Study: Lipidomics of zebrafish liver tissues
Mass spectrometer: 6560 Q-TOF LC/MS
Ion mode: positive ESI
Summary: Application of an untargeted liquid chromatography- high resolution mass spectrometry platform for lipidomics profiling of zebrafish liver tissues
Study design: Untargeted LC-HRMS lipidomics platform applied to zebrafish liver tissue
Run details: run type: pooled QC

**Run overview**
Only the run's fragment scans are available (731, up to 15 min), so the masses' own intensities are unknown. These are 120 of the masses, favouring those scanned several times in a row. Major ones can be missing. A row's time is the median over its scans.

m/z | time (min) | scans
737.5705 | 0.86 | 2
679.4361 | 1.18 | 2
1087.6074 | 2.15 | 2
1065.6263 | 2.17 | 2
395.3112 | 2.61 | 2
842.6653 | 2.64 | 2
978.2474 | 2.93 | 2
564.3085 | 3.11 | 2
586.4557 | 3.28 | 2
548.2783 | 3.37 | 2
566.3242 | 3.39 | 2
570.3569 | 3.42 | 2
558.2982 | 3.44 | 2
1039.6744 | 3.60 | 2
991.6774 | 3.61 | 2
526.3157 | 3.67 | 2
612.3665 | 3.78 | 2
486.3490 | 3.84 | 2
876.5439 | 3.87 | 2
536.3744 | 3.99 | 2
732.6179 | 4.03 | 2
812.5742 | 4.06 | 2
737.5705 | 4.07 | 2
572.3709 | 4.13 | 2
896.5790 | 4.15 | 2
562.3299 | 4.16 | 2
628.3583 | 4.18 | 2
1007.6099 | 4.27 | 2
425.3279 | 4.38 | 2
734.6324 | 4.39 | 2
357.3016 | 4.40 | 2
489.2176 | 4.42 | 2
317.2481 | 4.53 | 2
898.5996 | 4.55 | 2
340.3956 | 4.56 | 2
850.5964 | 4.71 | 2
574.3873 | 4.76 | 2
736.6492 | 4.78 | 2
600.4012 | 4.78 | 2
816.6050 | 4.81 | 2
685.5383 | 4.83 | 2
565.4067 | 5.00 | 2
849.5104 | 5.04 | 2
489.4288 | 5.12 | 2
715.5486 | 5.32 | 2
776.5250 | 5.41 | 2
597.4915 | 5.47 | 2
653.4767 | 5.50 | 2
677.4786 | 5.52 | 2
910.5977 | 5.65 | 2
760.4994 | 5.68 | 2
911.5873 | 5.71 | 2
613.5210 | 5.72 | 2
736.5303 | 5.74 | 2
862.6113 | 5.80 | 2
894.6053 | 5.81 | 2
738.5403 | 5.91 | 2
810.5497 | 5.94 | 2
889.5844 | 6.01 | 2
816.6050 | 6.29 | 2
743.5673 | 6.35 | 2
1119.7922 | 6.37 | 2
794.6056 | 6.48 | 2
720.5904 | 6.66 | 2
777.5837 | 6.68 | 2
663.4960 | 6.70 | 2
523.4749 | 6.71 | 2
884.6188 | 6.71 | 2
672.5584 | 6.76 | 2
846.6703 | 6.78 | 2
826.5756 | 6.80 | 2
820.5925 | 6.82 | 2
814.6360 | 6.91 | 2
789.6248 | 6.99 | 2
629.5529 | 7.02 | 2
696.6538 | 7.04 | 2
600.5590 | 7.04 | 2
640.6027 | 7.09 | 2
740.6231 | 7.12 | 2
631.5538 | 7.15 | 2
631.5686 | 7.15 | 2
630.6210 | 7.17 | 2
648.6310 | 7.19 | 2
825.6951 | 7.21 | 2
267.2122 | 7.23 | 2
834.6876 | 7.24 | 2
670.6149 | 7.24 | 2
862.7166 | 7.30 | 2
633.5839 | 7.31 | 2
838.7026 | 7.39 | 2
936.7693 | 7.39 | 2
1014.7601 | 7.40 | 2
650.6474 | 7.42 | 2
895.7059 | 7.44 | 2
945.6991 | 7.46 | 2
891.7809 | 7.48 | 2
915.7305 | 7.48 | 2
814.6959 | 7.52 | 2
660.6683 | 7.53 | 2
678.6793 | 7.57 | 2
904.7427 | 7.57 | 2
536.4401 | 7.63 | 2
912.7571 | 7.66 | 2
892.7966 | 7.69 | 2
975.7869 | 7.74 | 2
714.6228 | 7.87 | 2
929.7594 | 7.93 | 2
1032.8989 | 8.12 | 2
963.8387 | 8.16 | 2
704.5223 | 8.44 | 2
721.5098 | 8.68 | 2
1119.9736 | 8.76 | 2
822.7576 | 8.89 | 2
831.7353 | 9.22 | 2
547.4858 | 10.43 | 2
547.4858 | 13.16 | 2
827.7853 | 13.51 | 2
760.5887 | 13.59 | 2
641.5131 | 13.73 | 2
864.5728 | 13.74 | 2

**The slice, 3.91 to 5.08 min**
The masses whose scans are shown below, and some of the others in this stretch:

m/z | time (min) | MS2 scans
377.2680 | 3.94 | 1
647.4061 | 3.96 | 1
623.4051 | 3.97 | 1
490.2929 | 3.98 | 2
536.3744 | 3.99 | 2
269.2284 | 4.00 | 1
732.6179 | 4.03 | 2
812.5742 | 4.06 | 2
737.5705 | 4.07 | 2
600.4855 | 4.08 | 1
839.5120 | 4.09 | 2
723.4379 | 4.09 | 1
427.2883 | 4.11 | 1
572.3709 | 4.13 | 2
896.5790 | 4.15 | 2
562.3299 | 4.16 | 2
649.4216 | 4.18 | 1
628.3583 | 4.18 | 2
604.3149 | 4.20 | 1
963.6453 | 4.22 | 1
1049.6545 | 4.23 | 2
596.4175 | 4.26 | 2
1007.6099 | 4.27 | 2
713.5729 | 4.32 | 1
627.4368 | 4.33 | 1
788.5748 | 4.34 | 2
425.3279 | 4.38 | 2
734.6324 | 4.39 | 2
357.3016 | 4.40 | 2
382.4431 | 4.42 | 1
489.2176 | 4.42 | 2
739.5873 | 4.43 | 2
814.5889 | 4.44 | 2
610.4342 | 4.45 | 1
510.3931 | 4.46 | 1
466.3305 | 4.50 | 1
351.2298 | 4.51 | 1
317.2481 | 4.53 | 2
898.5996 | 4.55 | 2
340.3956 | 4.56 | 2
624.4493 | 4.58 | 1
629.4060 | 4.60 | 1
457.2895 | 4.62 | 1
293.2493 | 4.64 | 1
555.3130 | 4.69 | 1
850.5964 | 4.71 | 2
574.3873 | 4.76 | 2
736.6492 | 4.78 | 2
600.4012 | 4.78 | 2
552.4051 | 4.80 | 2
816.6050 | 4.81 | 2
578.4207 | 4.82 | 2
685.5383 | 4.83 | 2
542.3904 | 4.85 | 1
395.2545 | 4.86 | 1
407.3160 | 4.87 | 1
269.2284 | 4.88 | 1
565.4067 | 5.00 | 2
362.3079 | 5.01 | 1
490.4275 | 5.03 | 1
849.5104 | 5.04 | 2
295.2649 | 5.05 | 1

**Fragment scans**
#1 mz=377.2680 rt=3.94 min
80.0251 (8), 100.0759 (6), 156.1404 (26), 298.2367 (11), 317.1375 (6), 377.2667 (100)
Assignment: Ion formula probably C21H38NaO4+. This ion alone may not settle the call.

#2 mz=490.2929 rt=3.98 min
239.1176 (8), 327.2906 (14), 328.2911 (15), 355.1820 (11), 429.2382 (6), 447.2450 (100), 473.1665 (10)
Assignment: A weak lead: LPE 17:0, C22H46NO7P, [M+Na]+. Confidence 0.90.
Peak formulas, by exact mass:
  327.2906 C20H39O3+
  429.2382 C20H39NaO6P+
  447.2450 C20H41NaO7P+

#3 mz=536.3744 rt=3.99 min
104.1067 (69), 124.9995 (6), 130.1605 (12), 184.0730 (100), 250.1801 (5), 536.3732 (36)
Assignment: LPC 19:1, C27H54NO7P, [M+H]+; lysophosphatidylcholine by its class-specific fragments.
Peak formulas, by exact mass:
  104.1067 C5H14NO+
  124.9995 C2H6O4P+
  184.0730 C5H15NO4P+
  250.1801 C15H24NO2+
  536.3732 precursor

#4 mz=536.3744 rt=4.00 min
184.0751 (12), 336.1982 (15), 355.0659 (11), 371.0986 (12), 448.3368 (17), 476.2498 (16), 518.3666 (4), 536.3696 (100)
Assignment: Ion formula probably C27H55NO7P+.

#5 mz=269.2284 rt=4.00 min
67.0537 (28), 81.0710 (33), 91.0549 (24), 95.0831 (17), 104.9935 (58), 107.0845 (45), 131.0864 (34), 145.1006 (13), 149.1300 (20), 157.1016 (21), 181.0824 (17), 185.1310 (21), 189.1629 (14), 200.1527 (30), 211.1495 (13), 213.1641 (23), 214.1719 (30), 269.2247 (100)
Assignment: Ion formula probably C20H29+. Confidence 0.70.
Peak formulas, by exact mass:
  67.0537 C5H7+
  91.0549 C7H7+
  107.0845 C8H11+
  131.0864 C10H11+
  145.1006 C11H13+
  157.1016 C12H13+
  185.1310 C14H17+
  189.1629 C14H21+
  213.1641 C16H21+
  214.1719 C16H22+•
  269.2247 precursor

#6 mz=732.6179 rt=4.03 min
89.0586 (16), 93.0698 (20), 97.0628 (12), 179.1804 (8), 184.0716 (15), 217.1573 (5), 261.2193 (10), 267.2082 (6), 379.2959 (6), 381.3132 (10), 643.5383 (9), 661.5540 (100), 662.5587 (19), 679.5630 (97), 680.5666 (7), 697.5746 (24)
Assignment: Ion formula probably C45H82NO6+. This scan alone may not settle the call. Confidence 0.77.
Peak formulas, by exact mass:
  93.0698 C7H9+
  179.1804 C13H23+
  217.1573 C15H21O+
  261.2193 C18H29O+
  381.3132 C27H41O+
  661.5540 C45H73O3+
  679.5630 C45H75O4+
  697.5746 C45H77O5+

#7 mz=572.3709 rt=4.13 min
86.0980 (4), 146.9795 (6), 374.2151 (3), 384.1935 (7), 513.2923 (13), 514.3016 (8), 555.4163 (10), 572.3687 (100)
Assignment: Likely formula C28H56NO7P ([M+Na]+, ion C28H56NNaO7P+).

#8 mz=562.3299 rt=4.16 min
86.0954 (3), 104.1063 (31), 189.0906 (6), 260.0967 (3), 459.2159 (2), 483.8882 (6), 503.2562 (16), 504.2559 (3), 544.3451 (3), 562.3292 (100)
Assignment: A weak lead: LPC 18:0, C26H54NO7P, [M+K]+. Confidence 0.54.
Peak formulas, by exact mass:
  86.0954 C5H12N+
  104.1063 C5H14NO+
  189.0906 C12H13O2+
  503.2562 C23H45KO7P+
  562.3292 precursor

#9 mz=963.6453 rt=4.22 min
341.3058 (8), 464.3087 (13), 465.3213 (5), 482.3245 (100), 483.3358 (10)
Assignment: The ion is C46H97N2O14P2+. Confidence 0.95.

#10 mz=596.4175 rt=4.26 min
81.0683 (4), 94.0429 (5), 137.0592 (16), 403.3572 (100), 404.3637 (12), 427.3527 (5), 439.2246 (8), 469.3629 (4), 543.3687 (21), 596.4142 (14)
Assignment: Likely formula C33H54O8 ([M+NH4]+, ion C33H58NO8+). Confidence 0.89.
Peak formulas, by exact mass:
  137.0592 C8H9O2+
  403.3572 C27H47O2+
  404.3637 C27H48O2+•
  543.3687 C33H51O6+
  596.4142 precursor

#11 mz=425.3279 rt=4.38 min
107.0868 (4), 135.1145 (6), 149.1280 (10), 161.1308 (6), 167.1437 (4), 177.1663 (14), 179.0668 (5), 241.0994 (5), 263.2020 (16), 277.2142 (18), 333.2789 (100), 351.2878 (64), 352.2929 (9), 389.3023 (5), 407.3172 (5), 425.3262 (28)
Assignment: Likely formula C25H44O5 ([M+H]+, ion C25H45O5+). Confidence 0.93.
Chance of each structure for C25H44O5 [M+H]+:
  CCCCCc1oc(CCCCCCCCCCC(=O)OCC(O)CO)c(C)c1C (in silico) (16%)
  CCCCCc1oc(CCCCCCCCCCC(=O)OC(CO)CO)c(C)c1C (in silico) (5%)
  not listed (79%)
Peak formulas, by exact mass:
  167.1437 C11H19O+
  263.2020 C17H27O2+
  277.2142 C18H29O2+
  333.2789 C22H37O2+
  351.2878 C22H39O3+
  389.3023 C25H41O3+
  407.3172 C25H43O4+
  425.3262 precursor

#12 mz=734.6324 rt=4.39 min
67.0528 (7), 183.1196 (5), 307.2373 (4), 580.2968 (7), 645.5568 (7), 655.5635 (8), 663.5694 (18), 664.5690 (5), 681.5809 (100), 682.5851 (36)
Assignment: Ion formula probably C45H84NO6+. Confidence 0.51.
Peak formulas, by exact mass:
  645.5568 C45H73O2+
  655.5635 C43H75O4+
  663.5694 C45H75O3+
  664.5690 C44H74NO3+
  681.5809 C45H77O4+

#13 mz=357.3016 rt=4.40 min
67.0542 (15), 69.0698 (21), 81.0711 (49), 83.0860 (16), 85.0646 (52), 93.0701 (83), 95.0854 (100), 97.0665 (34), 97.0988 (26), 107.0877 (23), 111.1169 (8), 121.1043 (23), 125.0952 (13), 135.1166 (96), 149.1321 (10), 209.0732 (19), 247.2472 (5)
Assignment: Level 3: C21H40O4 | [M+H]+ | MG 18:1 or isomer.
Peak formulas, by exact mass:
  67.0542 C5H7+
  69.0698 C5H9+
  83.0860 C6H11+
  85.0646 C5H9O+
  93.0701 C7H9+
  95.0854 C7H11+
  111.1169 C8H15+
  125.0952 C8H13O+
  135.1166 C10H15+
  149.1321 C11H17+

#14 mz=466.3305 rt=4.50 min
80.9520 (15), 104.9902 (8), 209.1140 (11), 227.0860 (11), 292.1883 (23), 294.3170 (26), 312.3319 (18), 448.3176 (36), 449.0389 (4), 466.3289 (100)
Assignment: Ion formula probably C23H49NO6P+. This scan alone may not settle the call.

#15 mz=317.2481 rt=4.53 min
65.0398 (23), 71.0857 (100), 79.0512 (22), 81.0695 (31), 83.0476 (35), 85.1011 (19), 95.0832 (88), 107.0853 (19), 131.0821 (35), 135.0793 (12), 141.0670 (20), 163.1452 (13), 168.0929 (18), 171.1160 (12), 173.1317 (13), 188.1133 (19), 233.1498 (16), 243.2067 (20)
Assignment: The ion is C21H33O2+. This scan alone may not settle the call. Much of the strong signal is not assigned to this ion.

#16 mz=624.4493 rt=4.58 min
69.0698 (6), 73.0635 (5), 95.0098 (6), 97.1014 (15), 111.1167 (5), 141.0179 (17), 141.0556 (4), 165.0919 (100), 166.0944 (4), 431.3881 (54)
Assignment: Likely formula C35H58O8 ([M+NH4]+, ion C35H62NO8+). Confidence 0.97. Class: Prenol lipids.
Chance of each structure for C35H58O8 [M+NH4]+:
  Cc1c(C)c2c(c(C)c1OC1OC(C(=O)O)C(O)C(O)C1O)CCC(C)(CCCC(C)CCCC(C)CCCC(C)C)O2 (in silico) (21%)
  not listed (79%)
Peak formulas, by exact mass:
  69.0698 C5H9+
  97.1014 C7H13+
  111.1167 C8H15+
  141.0179 C6H5O4+
  165.0919 C10H13O2+
  431.3881 C29H51O2+

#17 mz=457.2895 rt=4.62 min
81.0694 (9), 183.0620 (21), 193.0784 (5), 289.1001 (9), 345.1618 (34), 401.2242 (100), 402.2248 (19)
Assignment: Ion formula probably C28H42O3P+. Confidence 0.71.
Chance of each structure for C28H41O3P [M+H]+:
  CC(C)(C)c1cc(C(C)(C)C)c2op(O)oc3c(C(C)(C)C)cc(C(C)(C)C)cc3c2c1 (27%)
  not listed (73%)
Peak formulas, by exact mass:
  81.0694 C6H9+
  289.1001 C16H18O3P+
  345.1618 C20H26O3P+
  401.2242 C24H34O3P+

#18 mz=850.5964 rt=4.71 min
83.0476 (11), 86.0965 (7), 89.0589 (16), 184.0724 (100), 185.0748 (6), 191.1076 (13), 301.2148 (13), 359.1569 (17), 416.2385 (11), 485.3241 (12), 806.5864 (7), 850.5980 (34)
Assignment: Likely formula C48H84NO9P ([M+H]+, ion C48H85NO9P+). This scan alone may not settle the call. Confidence 0.74.
Peak formulas, by exact mass:
  86.0965 C5H12N+
  184.0724 C5H15NO4P+
  191.1076 C12H15O2+
  301.2148 C20H29O2+
  850.5980 precursor

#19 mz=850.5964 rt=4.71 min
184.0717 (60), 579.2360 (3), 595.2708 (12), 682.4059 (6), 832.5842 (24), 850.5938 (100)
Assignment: Likely formula C48H84NO9P ([M+H]+, ion C48H85NO9P+). This scan alone may not settle the call. Confidence 0.71.
Peak formulas, by exact mass:
  682.4059 C36H61NO9P+
  832.5842 C48H83NO8P+
  850.5938 precursor

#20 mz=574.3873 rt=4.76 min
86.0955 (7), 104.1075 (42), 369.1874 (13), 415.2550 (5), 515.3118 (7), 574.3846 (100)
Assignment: Likely the lipid LPC 20:0 (C28H58NO7P, [M+Na]+). Confidence 0.78.
Peak formulas, by exact mass:
  86.0955 C5H12N+
  104.1075 C5H14NO+
  515.3118 C25H49NaO7P+
  574.3846 precursor

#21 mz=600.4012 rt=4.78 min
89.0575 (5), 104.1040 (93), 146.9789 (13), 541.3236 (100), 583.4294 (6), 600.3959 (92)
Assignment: Ion formula probably C30H60NNaO7P+. This scan alone may not settle the call.

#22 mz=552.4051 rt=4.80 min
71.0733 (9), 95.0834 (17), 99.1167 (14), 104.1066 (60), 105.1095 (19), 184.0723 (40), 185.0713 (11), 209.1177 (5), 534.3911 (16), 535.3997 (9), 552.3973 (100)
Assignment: Elutes with scan 20, and the two masses fit one molecule, C28H58NO7P, as [M+Na]+ there and [M+H]+ here. Lipid: LPC 20:0 (C28H58NO7P, [M+H]+).
Peak formulas, by exact mass:
  99.1167 C7H15+
  104.1066 C5H14NO+
  184.0723 C5H15NO4P+
  209.1177 C12H17O3+
  534.3911 C28H57NO6P+
  552.3973 precursor

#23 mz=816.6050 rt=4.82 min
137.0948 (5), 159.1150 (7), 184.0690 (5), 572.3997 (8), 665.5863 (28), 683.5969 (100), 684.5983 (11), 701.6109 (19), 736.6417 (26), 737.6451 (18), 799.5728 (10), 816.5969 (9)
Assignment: Losses from the precursor: NH3 to 799.5728, SO3 to 736.6417.

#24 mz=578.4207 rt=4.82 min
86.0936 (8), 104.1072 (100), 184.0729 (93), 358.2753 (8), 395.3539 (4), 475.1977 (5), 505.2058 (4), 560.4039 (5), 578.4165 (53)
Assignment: Fragments are those of a lysophosphatidylcholine. Mass fits LPC 22:1, C30H60NO7P, as [M+H]+.
Peak formulas, by exact mass:
  104.1072 C5H14NO+
  184.0729 C5H15NO4P+
  560.4039 C30H59NO6P+
  578.4165 precursor

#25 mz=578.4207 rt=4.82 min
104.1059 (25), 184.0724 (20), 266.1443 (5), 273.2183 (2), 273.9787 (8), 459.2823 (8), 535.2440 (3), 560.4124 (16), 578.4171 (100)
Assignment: Lipid: LPC 22:1 (C30H60NO7P, [M+H]+). Double-bond position and branching are not determined.
Peak formulas, by exact mass:
  104.1059 C5H14NO+
  184.0724 C5H15NO4P+
  578.4171 precursor

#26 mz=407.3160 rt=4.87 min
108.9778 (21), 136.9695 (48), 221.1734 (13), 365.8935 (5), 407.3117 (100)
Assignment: Ion formula probably C23H44NaO4+. This ion alone may not settle the call.

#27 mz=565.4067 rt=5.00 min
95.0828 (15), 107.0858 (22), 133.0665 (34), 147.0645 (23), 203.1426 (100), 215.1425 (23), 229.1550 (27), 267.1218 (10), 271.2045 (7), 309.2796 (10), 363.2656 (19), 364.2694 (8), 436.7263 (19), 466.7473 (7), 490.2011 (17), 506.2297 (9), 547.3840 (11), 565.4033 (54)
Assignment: Tentatively Canthaxanthin (Euglenanone), CC(C=CC=C(C)C=CC1=C(C)C(=O)CCC1(C)C)=CC=CC=C(C)C=CC=C(C)C=CC1=C(C)C(=O)CCC1(C)C or a related isomer (C40H52O2, [M+H]+). Confidence 0.63. Class: Prenol lipids.
Chance of each structure for C40H52O2 [M+H]+:
  Canthaxanthin (Euglenanone), CC(C=CC=C(C)C=CC1=C(C)C(=O)CCC1(C)C)=CC=CC=C(C)C=CC=C(C)C=CC1=C(C)C(=O)CCC1(C)C (39%)
  CC(C=CC=C(C)C=CC1=C(C)C(=O)CCC1(C)C)=CC=CC=C(C)C=CC=C(C)CCC1=C(C)C(=O)C=CC1(C)C (5%)
  not listed (56%)
Peak formulas, by exact mass:
  107.0858 C8H11+
  203.1426 C14H19O+
  215.1425 C15H19O+
  271.2045 C19H27O+
  309.2796 C20H37O2+
  363.2656 C26H35O+
  565.4033 precursor

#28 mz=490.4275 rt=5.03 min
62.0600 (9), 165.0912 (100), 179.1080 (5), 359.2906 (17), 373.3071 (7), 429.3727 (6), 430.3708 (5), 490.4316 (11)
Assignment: The ion is C31H56NO3+. Confidence 0.96. Class: Prenol lipids.
Peak formulas, by exact mass:
  62.0600 C2H8NO+
  165.0912 C10H13O2+
  429.3727 C29H49O2+

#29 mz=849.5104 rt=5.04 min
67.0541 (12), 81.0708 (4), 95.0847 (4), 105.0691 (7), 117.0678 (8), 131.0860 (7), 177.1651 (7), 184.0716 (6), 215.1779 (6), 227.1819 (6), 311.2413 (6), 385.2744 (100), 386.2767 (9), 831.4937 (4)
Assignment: Fragments with one fitting formula: 131.0860 C10H11+, 105.0691 C8H9+, 67.0541 C5H7+.

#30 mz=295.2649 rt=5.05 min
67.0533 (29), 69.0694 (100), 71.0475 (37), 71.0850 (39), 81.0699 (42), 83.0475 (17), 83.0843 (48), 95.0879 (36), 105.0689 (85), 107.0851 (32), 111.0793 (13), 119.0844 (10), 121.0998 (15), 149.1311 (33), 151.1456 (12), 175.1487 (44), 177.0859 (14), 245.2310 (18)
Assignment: The ion is C19H35O2+. This scan alone may not settle the call. Confidence 0.98.
Peak formulas, by exact mass:
  67.0533 C5H7+
  69.0694 C5H9+
  71.0850 C5H11+
  81.0699 C6H9+
  105.0689 C8H9+
  107.0851 C8H11+
  111.0793 C7H11O+
  119.0844 C9H11+

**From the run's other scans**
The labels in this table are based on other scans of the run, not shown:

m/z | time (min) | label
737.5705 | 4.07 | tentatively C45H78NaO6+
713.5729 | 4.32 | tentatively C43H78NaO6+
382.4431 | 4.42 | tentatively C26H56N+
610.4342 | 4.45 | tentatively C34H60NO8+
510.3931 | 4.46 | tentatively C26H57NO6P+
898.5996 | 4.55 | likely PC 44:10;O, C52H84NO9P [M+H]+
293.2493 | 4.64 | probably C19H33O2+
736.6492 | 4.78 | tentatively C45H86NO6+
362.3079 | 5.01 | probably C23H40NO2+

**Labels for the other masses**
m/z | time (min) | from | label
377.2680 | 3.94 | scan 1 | tentatively C21H38NaO4+
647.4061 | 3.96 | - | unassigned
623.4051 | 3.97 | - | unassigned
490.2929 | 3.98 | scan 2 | tentatively LPE 17:0, C22H46NO7P [M+Na]+
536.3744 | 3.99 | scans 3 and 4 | LPC 19:1, C27H54NO7P [M+H]+
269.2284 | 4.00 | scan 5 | tentatively C20H29+
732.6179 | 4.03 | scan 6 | tentatively C45H82NO6+
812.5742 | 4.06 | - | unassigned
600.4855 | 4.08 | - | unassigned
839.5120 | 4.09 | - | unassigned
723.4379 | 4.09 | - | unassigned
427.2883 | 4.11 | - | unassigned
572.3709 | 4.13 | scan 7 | probably C28H56NO7P [M+Na]+
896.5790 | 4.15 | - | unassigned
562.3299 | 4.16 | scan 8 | tentatively LPC 18:0, C26H54NO7P [M+K]+
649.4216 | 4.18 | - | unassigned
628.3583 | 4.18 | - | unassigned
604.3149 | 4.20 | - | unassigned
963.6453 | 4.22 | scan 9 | C46H97N2O14P2+
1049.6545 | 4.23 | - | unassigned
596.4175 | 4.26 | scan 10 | probably C33H54O8 [M+NH4]+
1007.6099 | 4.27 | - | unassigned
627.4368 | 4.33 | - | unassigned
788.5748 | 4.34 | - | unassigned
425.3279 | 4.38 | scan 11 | probably C25H44O5 [M+H]+
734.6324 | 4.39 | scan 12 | tentatively C45H84NO6+
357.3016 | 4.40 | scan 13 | tentatively MG 18:1 or an isomer, C21H40O4 [M+H]+
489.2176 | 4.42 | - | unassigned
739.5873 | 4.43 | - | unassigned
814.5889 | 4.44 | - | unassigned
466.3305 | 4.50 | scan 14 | tentatively C23H49NO6P+
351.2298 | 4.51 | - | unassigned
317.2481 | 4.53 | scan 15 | probably C21H33O2+ (the spectrum may be mixed)
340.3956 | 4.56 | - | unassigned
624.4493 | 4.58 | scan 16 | probably C35H58O8 [M+NH4]+
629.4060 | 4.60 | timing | probably [M+Na]+ of the molecule that gives 624.4493 (C35H58O8)
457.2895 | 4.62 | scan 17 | tentatively C28H42O3P+
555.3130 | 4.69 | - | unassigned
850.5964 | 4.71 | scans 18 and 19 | probably C48H84NO9P [M+H]+
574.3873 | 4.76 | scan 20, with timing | probably [M+Na]+ of the molecule that gives 552.4051 (LPC 20:0)
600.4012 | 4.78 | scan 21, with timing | probably [M+Na]+ of the molecule that gives 578.4207 (LPC 22:1)
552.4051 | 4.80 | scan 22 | LPC 20:0, C28H58NO7P [M+H]+
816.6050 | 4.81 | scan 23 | unassigned
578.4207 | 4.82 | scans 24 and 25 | LPC 22:1, C30H60NO7P [M+H]+
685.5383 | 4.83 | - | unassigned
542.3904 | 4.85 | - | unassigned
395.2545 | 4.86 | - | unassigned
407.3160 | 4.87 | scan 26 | tentatively C23H44NaO4+
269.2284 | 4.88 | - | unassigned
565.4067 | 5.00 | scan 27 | tentatively Canthaxanthin (Euglenanone) or an isomer, C40H52O2 [M+H]+
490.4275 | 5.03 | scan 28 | C31H56NO3+
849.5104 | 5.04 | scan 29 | unassigned
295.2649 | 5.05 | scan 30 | probably C19H35O2+

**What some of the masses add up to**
- At 4.58 min, 2 masses probably come from one molecule, C35H58O8: 624.4493 [M+NH4]+ and 629.4060 [M+Na]+.
- At 4.80 min, 2 masses probably come from one molecule, LPC 20:0 (C28H58NO7P): 552.4051 [M+H]+ and 574.3873 [M+Na]+.
- At 4.82 min, 2 masses probably come from one molecule, LPC 22:1 (C30H60NO7P): 578.4207 [M+H]+ and 600.4012 [M+Na]+.